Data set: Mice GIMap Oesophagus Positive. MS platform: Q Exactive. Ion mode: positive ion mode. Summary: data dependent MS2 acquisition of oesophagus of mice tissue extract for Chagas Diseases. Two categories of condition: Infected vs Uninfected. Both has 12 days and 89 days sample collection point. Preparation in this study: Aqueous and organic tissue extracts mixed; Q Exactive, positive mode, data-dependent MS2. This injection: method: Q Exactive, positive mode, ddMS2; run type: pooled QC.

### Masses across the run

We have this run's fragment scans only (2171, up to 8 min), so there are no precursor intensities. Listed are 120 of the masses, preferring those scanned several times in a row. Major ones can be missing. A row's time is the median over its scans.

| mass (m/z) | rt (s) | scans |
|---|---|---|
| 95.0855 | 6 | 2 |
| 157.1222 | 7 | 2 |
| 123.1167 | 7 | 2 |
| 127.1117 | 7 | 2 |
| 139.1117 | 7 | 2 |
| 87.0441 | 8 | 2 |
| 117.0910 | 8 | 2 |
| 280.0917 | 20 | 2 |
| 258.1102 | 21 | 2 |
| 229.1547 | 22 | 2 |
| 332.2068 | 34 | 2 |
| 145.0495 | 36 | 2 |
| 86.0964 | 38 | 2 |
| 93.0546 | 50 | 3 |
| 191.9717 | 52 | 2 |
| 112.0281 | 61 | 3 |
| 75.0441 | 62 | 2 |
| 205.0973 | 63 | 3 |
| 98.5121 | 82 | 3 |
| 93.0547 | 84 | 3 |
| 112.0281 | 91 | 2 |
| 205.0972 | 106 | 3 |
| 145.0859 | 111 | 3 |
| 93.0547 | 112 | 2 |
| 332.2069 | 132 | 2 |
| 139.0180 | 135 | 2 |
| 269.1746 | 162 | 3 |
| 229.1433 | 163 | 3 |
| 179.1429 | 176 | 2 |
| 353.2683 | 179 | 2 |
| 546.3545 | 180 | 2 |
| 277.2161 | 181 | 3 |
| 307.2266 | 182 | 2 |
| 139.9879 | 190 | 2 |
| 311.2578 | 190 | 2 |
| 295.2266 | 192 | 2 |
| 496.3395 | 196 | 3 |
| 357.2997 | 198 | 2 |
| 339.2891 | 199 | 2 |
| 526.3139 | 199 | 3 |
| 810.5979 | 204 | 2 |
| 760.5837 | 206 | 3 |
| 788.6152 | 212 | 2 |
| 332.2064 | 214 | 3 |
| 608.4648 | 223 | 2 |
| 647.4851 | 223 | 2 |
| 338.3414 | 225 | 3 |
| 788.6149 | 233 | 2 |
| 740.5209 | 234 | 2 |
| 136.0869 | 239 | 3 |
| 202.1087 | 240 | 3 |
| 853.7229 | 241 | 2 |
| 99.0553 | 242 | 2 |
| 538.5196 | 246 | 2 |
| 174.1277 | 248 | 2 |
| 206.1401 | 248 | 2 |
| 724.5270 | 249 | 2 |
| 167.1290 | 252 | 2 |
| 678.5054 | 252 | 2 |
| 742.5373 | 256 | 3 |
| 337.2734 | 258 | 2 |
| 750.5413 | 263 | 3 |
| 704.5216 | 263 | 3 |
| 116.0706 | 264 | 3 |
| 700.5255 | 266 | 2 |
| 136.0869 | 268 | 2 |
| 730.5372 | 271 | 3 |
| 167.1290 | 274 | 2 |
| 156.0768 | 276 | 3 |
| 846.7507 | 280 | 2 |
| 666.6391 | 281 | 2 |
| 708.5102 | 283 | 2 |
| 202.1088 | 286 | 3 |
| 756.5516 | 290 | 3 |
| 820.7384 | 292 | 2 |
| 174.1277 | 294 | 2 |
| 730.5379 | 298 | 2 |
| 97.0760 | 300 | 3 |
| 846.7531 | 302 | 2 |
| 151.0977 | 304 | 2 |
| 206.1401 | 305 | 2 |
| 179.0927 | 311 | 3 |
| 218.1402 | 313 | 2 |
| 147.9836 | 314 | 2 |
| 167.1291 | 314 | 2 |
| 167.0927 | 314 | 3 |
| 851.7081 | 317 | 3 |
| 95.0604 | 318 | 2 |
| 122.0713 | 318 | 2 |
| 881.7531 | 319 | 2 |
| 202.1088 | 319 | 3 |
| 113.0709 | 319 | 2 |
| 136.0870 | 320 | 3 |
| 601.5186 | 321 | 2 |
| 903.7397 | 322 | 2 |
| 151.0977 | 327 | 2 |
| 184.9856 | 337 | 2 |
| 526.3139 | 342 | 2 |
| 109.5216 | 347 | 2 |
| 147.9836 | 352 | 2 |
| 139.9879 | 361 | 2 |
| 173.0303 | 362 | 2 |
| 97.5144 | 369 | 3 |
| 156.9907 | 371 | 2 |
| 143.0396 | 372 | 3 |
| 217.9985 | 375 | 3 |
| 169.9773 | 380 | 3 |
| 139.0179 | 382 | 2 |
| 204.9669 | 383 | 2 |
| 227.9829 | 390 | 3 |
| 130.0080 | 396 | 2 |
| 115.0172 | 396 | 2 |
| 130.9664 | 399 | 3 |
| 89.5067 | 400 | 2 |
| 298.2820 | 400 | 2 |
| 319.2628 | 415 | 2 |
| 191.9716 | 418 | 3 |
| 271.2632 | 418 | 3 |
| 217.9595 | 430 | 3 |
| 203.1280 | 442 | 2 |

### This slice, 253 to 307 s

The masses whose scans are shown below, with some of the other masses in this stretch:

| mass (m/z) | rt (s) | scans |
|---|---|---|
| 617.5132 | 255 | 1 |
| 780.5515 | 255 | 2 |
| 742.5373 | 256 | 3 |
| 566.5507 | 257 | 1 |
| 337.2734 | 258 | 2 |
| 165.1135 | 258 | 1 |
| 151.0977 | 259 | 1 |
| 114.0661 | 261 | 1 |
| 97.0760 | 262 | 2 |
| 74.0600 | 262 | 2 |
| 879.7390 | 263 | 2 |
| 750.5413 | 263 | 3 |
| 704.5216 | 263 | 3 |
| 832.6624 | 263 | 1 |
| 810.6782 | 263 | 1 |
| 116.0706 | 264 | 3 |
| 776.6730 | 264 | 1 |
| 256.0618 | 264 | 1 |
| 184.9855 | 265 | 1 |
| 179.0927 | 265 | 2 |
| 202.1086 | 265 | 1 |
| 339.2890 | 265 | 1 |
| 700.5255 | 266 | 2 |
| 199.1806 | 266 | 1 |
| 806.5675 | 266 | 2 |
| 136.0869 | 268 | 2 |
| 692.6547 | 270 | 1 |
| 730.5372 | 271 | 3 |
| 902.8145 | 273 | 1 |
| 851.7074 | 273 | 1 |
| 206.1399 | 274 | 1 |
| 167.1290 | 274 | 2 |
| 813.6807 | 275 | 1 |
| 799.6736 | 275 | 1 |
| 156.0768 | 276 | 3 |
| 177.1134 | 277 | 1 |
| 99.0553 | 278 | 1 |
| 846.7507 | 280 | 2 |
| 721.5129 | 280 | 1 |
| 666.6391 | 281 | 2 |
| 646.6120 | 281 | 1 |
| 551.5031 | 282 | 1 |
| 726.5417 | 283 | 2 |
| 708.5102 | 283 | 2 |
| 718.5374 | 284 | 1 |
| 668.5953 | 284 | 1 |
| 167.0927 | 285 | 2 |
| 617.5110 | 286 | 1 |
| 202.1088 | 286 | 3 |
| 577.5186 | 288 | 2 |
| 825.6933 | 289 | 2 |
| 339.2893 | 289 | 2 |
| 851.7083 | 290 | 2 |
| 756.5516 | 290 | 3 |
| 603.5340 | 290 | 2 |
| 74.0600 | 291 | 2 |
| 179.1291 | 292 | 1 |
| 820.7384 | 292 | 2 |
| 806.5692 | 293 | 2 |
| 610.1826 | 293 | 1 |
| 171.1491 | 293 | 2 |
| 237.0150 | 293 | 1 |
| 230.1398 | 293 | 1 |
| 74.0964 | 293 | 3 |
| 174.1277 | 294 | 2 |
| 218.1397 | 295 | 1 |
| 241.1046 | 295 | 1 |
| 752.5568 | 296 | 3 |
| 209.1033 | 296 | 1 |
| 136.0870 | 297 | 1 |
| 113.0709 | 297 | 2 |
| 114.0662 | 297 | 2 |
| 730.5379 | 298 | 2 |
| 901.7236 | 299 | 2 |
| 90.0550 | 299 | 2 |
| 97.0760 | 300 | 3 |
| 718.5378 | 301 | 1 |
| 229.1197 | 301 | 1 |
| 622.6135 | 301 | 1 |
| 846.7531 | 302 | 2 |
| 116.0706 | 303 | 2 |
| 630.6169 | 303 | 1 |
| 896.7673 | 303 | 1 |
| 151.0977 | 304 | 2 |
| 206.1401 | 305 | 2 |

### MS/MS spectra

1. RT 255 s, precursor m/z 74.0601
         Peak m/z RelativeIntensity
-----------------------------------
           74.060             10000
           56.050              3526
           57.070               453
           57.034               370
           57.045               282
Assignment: C3H8NO+; most likely C3H7NO as [M+H]+. No structure assigned. (p = 0.91).
Chance of each structure for C3H7NO [M+H]+:
Aminoacetone, CC(=O)CN, p=45%
something else, p=55%
Peak formulas, by exact mass:
74.060 = C3H8NO+ (precursor)
57.034 = C3H5O+
56.050 = C3H6N+

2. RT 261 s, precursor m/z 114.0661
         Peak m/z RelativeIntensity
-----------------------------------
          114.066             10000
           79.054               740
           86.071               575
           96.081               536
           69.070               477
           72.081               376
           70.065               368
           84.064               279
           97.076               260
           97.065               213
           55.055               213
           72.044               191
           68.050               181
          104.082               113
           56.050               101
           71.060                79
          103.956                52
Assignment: Ion formula C4H8N3O+; adduct and structure open.

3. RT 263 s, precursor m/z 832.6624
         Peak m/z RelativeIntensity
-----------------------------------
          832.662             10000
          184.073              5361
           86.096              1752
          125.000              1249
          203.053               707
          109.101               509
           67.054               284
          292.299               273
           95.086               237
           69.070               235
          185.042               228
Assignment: Small ions: 109.101 C8H13+, 86.096 C5H12N+, 67.054 C5H7+.

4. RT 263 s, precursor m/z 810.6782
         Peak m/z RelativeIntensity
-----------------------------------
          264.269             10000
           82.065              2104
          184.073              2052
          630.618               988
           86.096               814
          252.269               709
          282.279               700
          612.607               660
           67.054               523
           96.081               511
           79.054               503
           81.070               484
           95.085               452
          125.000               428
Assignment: Level 3: HexCer 18:1;O2/24:1 | C48H91NO8 | [M+H]+.
Peak formulas, by exact mass:
630.618 = C42H80NO2+
612.607 = C42H78NO+
282.279 = C18H36NO+
264.269 = C18H34N+
252.269 = C17H34N+
96.081 = C6H10N+
95.085 = C7H11+
82.065 = C5H8N+
81.070 = C6H9+
79.054 = C6H7+
67.054 = C5H7+

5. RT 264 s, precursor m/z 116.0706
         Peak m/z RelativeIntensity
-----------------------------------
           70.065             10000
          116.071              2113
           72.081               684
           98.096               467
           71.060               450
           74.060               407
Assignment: [M+H]+ of C5H9NO2, probably Proline, O=C(O)C1CCCN1. (p = 0.81). Likely class: Carboxylic acids and derivatives.
Chance of each structure for C5H9NO2 [M+H]+:
Proline, O=C(O)C1CCCN1, p=81%
something else, p=19%
Peak formulas, by exact mass:
116.071 = C5H10NO2+ (precursor)
74.060 = C3H8NO+
72.081 = C4H10N+
70.065 = C4H8N+ pyrrolinium (proline/pyrrolidine immonium)

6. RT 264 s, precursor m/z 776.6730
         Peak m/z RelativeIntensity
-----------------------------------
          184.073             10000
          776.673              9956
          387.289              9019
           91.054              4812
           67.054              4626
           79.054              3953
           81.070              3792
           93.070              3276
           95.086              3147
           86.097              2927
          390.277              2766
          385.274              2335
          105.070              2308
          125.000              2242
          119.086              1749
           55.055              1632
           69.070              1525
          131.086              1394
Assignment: Small ions: 131.086 C10H11+, 119.086 C9H11+, 105.070 C8H9+, 95.086 C7H11+, 93.070 C7H9+, 91.054 C7H7+, 86.097 C5H12N+, 81.070 C6H9+, 79.054 C6H7+, 69.070 C5H9+, 67.054 C5H7+, 55.055 C4H7+. Commonly read as 91.054 (benzyl or tropylium), though other structures fit.

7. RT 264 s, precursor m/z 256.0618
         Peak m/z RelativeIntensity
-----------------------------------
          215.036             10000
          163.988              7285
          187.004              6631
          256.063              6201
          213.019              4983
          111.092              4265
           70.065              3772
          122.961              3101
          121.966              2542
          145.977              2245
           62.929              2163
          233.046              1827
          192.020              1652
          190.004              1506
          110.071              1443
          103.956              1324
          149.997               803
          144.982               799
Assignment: Probably not a sample metabolite as such: iron adduct ion, FeC8H16N4O2+. (p = 0.88)

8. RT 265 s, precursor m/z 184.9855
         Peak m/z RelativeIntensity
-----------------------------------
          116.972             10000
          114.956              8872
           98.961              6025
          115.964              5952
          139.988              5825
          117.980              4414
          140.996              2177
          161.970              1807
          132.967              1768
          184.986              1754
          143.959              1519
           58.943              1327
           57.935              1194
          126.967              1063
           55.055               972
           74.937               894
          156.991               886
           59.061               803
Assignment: Reads as inorganic or metal-containing ion. (p = 0.80)

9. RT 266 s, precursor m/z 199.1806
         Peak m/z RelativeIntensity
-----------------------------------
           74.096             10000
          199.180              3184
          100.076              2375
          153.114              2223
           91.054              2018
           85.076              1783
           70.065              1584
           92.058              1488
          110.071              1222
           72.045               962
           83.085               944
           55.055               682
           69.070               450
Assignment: C11H23N2O+; most likely C11H22N2O as [M+H]+. No structure assigned. (p = 0.88).
Chance of each structure for C11H22N2O [M+H]+:
3-cyclohexyl-1,1-diethylurea, CCN(CC)C(=O)NC1CCCCC1, p=20%
something else, p=80%
Peak formulas, by exact mass:
199.180 = C11H23N2O+ (precursor)
100.076 = C5H10NO+
91.054 = C7H7+
85.076 = C4H9N2+
83.085 = C6H11+
74.096 = C4H12N+
72.045 = C3H6NO+
70.065 = C4H8N+
69.070 = C5H9+
55.055 = C4H7+

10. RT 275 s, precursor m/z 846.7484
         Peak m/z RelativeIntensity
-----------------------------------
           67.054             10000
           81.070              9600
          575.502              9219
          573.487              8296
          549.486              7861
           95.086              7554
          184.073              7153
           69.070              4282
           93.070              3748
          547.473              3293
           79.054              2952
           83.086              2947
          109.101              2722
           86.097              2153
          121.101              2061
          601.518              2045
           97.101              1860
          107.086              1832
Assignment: Small ions: 121.101 C9H13+, 109.101 C8H13+, 107.086 C8H11+, 97.101 C7H13+, 95.086 C7H11+, 93.070 C7H9+, 86.097 C5H12N+, 83.086 C6H11+, 81.070 C6H9+, 79.054 C6H7+, 69.070 C5H9+, 67.054 C5H7+.

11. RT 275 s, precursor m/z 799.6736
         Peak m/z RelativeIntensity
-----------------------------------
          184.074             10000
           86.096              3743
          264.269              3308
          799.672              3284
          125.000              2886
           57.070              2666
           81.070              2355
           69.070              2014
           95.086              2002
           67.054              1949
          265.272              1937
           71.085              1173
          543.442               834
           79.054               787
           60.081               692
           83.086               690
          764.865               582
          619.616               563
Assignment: Small ions: 95.086 C7H11+, 86.096 C5H12N+, 83.086 C6H11+, 81.070 C6H9+, 79.054 C6H7+, 71.085 C5H11+, 69.070 C5H9+, 67.054 C5H7+, 60.081 C3H10N+, 57.070 C4H9+.

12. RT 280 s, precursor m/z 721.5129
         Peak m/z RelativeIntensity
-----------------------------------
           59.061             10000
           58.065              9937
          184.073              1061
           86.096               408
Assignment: Tentative composition C40H75NaO7P+. This ion alone may not settle the call. Some main peaks are unassigned, so the spectrum may be mixed.

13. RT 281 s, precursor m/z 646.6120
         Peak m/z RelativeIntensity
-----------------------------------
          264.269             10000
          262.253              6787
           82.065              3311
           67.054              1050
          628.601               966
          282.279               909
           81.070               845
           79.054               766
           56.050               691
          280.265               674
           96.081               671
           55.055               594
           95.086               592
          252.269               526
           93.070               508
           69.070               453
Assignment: Level 3: Cer 42:3;O2 | C42H79NO3 | [M+H]+.
Peak formulas, by exact mass:
628.601 = C42H78NO2+
282.279 = C18H36NO+
264.269 = C18H34N+
262.253 = C18H32N+
252.269 = C17H34N+
96.081 = C6H10N+
95.086 = C7H11+
93.070 = C7H9+
82.065 = C5H8N+
81.070 = C6H9+
79.054 = C6H7+
69.070 = C5H9+
67.054 = C5H7+
56.050 = C3H6N+
55.055 = C4H7+

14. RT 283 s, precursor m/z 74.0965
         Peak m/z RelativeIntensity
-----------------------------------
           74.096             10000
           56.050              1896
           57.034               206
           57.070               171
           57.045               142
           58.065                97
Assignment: Tentative composition C4H12N+.

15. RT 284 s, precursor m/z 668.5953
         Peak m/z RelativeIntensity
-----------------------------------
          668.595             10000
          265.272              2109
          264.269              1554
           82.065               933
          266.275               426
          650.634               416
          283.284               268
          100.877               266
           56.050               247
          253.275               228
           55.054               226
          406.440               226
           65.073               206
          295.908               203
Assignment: Comes out with scan 13, and together they fit one molecule, C42H79NO3, as [M+H]+ there and [M+Na]+ here. The ion is then C42H79NNaO3+.

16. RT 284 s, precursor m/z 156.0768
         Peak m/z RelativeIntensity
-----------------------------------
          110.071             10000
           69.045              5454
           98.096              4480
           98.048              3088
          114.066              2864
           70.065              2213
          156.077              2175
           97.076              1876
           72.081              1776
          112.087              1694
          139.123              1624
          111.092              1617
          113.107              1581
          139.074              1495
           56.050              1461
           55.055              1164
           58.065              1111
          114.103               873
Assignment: C6H10N3O2+; most likely C6H9N3O2 as [M+H]+. No structure assigned. (p = 0.81).
Chance of each structure for C6H9N3O2 [M+H]+:
histidine, NC(Cc1c[nH]cn1)C(=O)O, p=43%
something else, p=57%
Peak formulas, by exact mass:
156.077 = C6H10N3O2+ (precursor)
139.074 = C6H9N3O+•
114.066 = C4H8N3O+
112.087 = C5H10N3+
110.071 = C5H8N3+
97.076 = C5H9N2+
72.081 = C4H10N+
70.065 = C4H8N+
69.045 = C3H5N2+
58.065 = C3H8N+
56.050 = C3H6N+
55.055 = C4H7+

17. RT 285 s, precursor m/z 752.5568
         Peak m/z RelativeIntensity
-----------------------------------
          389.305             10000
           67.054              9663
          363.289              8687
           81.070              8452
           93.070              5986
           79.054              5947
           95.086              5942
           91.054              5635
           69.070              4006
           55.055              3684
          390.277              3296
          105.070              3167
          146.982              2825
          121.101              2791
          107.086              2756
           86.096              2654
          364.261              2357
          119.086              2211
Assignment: Likely the lipid PE O-38:5 (C43H78NO7P, [M+H]+). (p = 0.86).
Peak formulas, by exact mass:
390.277 = C20H41NO4P+
389.305 = C25H41O3+
364.261 = C18H39NO4P+
363.289 = C23H39O3+
121.101 = C9H13+
119.086 = C9H11+
107.086 = C8H11+
105.070 = C8H9+
95.086 = C7H11+
93.070 = C7H9+
91.054 = C7H7+
86.096 = C5H12N+
81.070 = C6H9+
79.054 = C6H7+
69.070 = C5H9+
67.054 = C5H7+
55.055 = C4H7+

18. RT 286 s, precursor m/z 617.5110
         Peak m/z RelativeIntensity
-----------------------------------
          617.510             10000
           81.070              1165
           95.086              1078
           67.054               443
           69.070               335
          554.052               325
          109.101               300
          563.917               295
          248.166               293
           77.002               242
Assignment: Small ions: 109.101 C8H13+, 95.086 C7H11+, 81.070 C6H9+, 69.070 C5H9+, 67.054 C5H7+. Candidate ion formulas, none certain: C34H69N2O7+, score 0.16; C37H70NaO5+, score 0.13.

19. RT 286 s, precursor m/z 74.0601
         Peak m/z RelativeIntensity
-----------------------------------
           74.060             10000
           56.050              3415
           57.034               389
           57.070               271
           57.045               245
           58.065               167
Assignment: C3H8NO+; most likely C3H7NO as [M+H]+. No structure assigned. (p = 0.94).
Chance of each structure for C3H7NO [M+H]+:
Aminoacetone, CC(=O)CN, p=42%
Acetone oxime, CC(C)=NO, p=6%
N-Methylacetamide, CNC(C)=O, p=3%
3-Aminopropanal, NCCC=O, p=3%
something else, p=46%
Peak formulas, by exact mass:
74.060 = C3H8NO+ (precursor)
57.034 = C3H5O+
56.050 = C3H6N+

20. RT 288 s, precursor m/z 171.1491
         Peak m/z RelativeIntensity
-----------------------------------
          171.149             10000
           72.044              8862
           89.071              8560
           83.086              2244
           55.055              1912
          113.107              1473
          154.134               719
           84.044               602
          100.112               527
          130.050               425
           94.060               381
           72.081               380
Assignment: C9H19N2O+; most likely C9H18N2O as [M+H]+. No structure assigned. (p = 0.88).
Chance of each structure for C9H18N2O [M+H]+:
3-Cyclohexyl-1,1-dimethylurea, CN(C)C(=O)NC1CCCCC1, p=27%
something else, p=73%
Peak formulas, by exact mass:
171.149 = C9H19N2O+ (precursor)
113.107 = C6H13N2+
100.112 = C6H14N+
89.071 = C3H9N2O+
84.044 = C4H6NO+
83.086 = C6H11+
72.081 = C4H10N+
72.044 = C3H6NO+
55.055 = C4H7+

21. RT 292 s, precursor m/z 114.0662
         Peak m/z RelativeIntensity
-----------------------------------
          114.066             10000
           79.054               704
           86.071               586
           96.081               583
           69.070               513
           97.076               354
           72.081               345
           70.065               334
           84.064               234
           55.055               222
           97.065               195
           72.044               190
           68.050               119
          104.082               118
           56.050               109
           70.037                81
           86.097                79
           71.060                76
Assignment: Ion formula C4H8N3O+; adduct and structure open.

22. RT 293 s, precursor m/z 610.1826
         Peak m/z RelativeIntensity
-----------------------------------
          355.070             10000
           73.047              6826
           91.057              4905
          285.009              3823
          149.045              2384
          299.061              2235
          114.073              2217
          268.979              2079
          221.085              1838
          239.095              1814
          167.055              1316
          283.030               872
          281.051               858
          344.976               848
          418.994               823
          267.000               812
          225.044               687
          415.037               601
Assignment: Reads as siloxane background ion. (p = 0.95)

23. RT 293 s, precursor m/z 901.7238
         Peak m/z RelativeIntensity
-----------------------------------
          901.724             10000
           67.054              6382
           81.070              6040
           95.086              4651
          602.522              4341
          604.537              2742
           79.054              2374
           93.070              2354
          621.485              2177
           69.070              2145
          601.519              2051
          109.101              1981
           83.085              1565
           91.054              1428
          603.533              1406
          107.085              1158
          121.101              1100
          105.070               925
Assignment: Tentative composition C57H98NaO6+.
Peak formulas, by exact mass:
901.724 = C57H98NaO6+ (precursor)
621.485 = C39H66NaO4+
601.519 = C39H69O4+
121.101 = C9H13+
109.101 = C8H13+
107.085 = C8H11+
105.070 = C8H9+
95.086 = C7H11+
93.070 = C7H9+
91.054 = C7H7+
83.085 = C6H11+
81.070 = C6H9+
79.054 = C6H7+
69.070 = C5H9+
67.054 = C5H7+

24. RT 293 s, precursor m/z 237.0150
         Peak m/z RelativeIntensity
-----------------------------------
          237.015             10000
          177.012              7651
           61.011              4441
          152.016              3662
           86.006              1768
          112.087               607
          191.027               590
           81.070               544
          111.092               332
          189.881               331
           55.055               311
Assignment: Tentatively 2-(4,5-dihydro-1,3-thiazol-2-yl)-1,3-benzothiazol-6-ol, Oc1ccc2nc(C3=NCCS3)sc2c1 (C10H8N2OS2, [M+H]+). (p = 0.53).
Chance of each structure for C10H8N2OS2 [M+H]+:
2-(4,5-dihydro-1,3-thiazol-2-yl)-1,3-benzothiazol-6-ol, Oc1ccc2nc(C3=NCCS3)sc2c1, p=53%
something else, p=47%
Peak formulas, by exact mass:
237.015 = C10H9N2OS2+ (precursor)
191.027 = C9H7N2OS+
177.012 = C8H5N2OS+
152.016 = C7H6NOS+
86.006 = C3H4NS+
61.011 = C2H5S+

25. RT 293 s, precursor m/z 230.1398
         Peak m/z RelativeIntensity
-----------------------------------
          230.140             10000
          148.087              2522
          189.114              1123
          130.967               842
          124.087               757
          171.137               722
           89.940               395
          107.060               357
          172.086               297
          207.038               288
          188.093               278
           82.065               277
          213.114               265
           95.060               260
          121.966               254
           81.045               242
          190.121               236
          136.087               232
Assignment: Tentative composition C12H16N5+. This scan alone may not settle the call. (p = 0.73).
Peak formulas, by exact mass:
230.140 = C12H16N5+ (precursor)
213.114 = C12H13N4+
189.114 = C10H13N4+
188.093 = C9H10N5+
172.086 = C10H10N3+
148.087 = C8H10N3+
136.087 = C7H10N3+
124.087 = C6H10N3+
107.060 = C6H7N2+
95.060 = C5H7N2+
82.065 = C5H8N+
81.045 = C4H5N2+

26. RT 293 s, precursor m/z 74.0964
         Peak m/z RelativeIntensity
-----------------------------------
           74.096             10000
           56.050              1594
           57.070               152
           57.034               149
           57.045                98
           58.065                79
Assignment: Tentative composition C4H12N+.

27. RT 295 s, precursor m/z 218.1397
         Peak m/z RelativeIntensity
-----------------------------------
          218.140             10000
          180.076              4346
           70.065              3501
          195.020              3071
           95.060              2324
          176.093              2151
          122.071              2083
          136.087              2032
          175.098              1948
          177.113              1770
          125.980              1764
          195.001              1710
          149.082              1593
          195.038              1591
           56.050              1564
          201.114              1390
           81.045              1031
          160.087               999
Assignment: Ion formula C11H16N5+; adduct and structure open. This ion alone may not settle the call. (p = 0.95).
Peak formulas, by exact mass:
218.140 = C11H16N5+ (precursor)
201.114 = C11H13N4+
176.093 = C8H10N5+
175.098 = C9H11N4+
160.087 = C9H10N3+
149.082 = C7H9N4+
136.087 = C7H10N3+
122.071 = C6H8N3+
95.060 = C5H7N2+
81.045 = C4H5N2+
70.065 = C4H8N+
56.050 = C3H6N+

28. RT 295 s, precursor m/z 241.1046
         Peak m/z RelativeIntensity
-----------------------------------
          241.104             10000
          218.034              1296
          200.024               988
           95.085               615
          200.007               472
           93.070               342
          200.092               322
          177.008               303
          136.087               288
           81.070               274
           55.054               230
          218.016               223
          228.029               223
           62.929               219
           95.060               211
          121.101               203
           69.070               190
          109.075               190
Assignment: Small ions: 136.087 C7H10N3+, 95.085 C7H11+, 95.060 C5H7N2+, 81.070 C6H9+, 69.070 C5H9+, 55.054 C4H7+.

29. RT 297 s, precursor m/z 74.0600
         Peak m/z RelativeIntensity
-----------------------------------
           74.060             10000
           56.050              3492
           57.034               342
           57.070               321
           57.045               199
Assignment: C3H8NO+; most likely C3H7NO as [M+H]+. No structure assigned. (p = 0.94).
Chance of each structure for C3H7NO [M+H]+:
Aminoacetone, CC(=O)CN, p=42%
Acetone oxime, CC(C)=NO, p=6%
N-Methylacetamide, CNC(C)=O, p=3%
3-Aminopropanal, NCCC=O, p=3%
something else, p=46%
Peak formulas, by exact mass:
74.060 = C3H8NO+ (precursor)
57.034 = C3H5O+
56.050 = C3H6N+

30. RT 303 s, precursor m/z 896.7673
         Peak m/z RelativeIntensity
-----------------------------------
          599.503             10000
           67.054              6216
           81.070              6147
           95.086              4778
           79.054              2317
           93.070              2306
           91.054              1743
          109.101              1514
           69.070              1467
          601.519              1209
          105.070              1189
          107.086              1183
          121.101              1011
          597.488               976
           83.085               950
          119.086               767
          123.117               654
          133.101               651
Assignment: Level 3: TG 54:6 | C57H98O6 | [M+NH4]+.
Peak formulas, by exact mass:
601.519 = C39H69O4+
599.503 = C39H67O4+
597.488 = C39H65O4+
133.101 = C10H13+
123.117 = C9H15+
121.101 = C9H13+
119.086 = C9H11+
109.101 = C8H13+
107.086 = C8H11+
105.070 = C8H9+
95.086 = C7H11+
93.070 = C7H9+
91.054 = C7H7+
83.085 = C6H11+
81.070 = C6H9+
79.054 = C6H7+
69.070 = C5H9+
67.054 = C5H7+

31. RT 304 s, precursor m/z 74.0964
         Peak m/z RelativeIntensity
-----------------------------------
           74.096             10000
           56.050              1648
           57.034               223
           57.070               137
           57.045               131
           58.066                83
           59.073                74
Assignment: Tentative composition C4H12N+.

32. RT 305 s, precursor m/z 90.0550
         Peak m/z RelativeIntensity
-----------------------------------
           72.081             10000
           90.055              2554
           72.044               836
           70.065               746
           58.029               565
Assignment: Ion formula C3H8NO2+; adduct and structure open. Some main peaks are unassigned, so the spectrum may be mixed.

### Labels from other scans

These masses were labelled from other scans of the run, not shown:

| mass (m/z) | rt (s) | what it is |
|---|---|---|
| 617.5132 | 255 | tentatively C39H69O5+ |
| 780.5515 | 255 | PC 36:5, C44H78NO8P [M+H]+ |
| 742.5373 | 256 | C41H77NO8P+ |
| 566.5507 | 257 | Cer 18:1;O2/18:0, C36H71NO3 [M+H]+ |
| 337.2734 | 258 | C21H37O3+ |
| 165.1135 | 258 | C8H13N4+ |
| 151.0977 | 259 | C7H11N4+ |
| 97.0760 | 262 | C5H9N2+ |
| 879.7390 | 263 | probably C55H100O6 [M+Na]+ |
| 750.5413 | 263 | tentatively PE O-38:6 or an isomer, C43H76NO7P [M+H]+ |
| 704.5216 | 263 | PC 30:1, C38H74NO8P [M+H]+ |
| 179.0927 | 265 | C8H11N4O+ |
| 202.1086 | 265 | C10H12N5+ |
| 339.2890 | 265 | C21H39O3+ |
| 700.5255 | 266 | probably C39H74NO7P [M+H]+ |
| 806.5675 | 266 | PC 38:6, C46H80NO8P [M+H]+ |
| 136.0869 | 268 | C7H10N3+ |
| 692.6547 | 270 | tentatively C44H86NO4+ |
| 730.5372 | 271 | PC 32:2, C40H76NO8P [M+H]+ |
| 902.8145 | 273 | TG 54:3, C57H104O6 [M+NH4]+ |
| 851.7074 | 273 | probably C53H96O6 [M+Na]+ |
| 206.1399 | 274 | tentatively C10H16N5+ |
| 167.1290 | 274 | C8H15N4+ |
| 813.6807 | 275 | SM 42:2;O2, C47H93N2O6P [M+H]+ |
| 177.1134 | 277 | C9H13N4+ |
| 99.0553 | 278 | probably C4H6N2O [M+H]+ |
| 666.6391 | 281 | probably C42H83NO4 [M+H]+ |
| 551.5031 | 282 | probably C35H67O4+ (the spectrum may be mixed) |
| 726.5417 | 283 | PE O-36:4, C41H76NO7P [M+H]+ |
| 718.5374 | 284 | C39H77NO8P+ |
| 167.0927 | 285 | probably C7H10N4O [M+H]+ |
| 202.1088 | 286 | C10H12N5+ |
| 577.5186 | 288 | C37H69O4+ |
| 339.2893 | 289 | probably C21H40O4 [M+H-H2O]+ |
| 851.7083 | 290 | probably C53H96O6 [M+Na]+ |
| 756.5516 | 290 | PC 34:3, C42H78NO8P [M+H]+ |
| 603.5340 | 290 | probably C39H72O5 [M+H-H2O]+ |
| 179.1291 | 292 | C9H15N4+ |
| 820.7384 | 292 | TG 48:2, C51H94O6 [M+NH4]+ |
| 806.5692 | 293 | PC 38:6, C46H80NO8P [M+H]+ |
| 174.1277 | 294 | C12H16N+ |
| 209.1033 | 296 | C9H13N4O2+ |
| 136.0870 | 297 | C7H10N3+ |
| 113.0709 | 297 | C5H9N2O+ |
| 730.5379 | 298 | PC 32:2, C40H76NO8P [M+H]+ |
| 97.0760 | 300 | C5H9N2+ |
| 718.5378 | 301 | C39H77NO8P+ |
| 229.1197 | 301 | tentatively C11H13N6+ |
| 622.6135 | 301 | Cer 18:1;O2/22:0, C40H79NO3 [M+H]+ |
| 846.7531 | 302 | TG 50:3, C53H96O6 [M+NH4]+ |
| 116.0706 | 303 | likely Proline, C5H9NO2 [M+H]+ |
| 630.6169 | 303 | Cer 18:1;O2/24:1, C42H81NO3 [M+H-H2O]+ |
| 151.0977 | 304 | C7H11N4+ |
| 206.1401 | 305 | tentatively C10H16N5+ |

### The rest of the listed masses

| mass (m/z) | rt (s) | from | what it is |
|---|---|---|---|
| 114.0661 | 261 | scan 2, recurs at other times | probably C4H8N3O+ (perhaps background, or a peak's tail) |
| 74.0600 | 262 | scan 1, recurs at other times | probably C3H7NO [M+H]+ (perhaps background, or a peak's tail) |
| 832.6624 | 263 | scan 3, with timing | probably [M+Na]+ of the molecule that gives 810.6782 (HexCer 18:1;O2/24:1) |
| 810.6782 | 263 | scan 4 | HexCer 18:1;O2/24:1, C48H91NO8 [M+H]+ |
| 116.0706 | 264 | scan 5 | likely Proline, C5H9NO2 [M+H]+ |
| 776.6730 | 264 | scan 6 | unknown |
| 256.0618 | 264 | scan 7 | probably an iron adduct ion |
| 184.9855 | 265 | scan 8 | probably an inorganic or metal-containing ion |
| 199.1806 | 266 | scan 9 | probably C11H22N2O [M+H]+ |
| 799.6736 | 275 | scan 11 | unknown |
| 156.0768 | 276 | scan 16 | probably C6H9N3O2 [M+H]+ |
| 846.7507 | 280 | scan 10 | unknown |
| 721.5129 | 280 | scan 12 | tentatively C40H75NaO7P+ (the spectrum may be mixed) |
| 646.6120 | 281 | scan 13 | Cer 42:3;O2, C42H79NO3 [M+H]+ |
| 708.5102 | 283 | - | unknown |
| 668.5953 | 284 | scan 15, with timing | probably [M+Na]+ of the molecule that gives 646.6120 (Cer 42:3;O2) |
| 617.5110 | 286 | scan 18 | unknown |
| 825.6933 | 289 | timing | probably [M+Na]+ of the molecule that gives 820.7384 (TG 48:2) |
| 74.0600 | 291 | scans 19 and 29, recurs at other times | probably C3H7NO [M+H]+ (perhaps background, or a peak's tail) |
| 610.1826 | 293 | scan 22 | probably a siloxane background ion |
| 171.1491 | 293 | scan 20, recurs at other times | probably C9H18N2O [M+H]+ (perhaps background, or a peak's tail) |
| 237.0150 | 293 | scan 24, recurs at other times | tentatively 2-(4,5-dihydro-1,3-thiazol-2-yl)-1,3-benzothiazol-6-ol, C10H8N2OS2 [M+H]+ (perhaps background, or a peak's tail) |
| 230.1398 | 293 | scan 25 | tentatively C12H16N5+ |
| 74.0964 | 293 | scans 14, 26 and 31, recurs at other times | tentatively C4H12N+ (perhaps background, or a peak's tail) |
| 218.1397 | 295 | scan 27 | probably C11H16N5+ |
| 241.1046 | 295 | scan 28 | unknown |
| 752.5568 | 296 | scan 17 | likely PE O-38:5, C43H78NO7P [M+H]+ |
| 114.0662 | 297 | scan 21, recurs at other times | probably C4H8N3O+ (perhaps background, or a peak's tail) |
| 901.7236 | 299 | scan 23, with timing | probably [M+Na]+ of the molecule that gives 896.7673 (TG 54:6) |
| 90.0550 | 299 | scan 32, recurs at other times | probably C3H8NO2+ (the spectrum may be mixed) (perhaps background, or a peak's tail) |
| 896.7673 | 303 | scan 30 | TG 54:6, C57H98O6 [M+NH4]+ |

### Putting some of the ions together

- At 263 s, 2 masses probably come from one molecule, HexCer 18:1;O2/24:1 (C48H91NO8): 810.6782 [M+H]+ and 832.6624 [M+Na]+.
- At 281 s, 2 masses probably come from one molecule, Cer 42:3;O2 (C42H79NO3): 646.6120 [M+H]+ and 668.5953 [M+Na]+.
- At 292 s, 2 masses probably come from one molecule, TG 48:2 (C51H94O6): 820.7384 [M+NH4]+ and 825.6933 [M+Na]+.
- At 303 s, 2 masses probably come from one molecule, TG 54:6 (C57H98O6): 896.7673 [M+NH4]+ and 901.7236 [M+Na]+.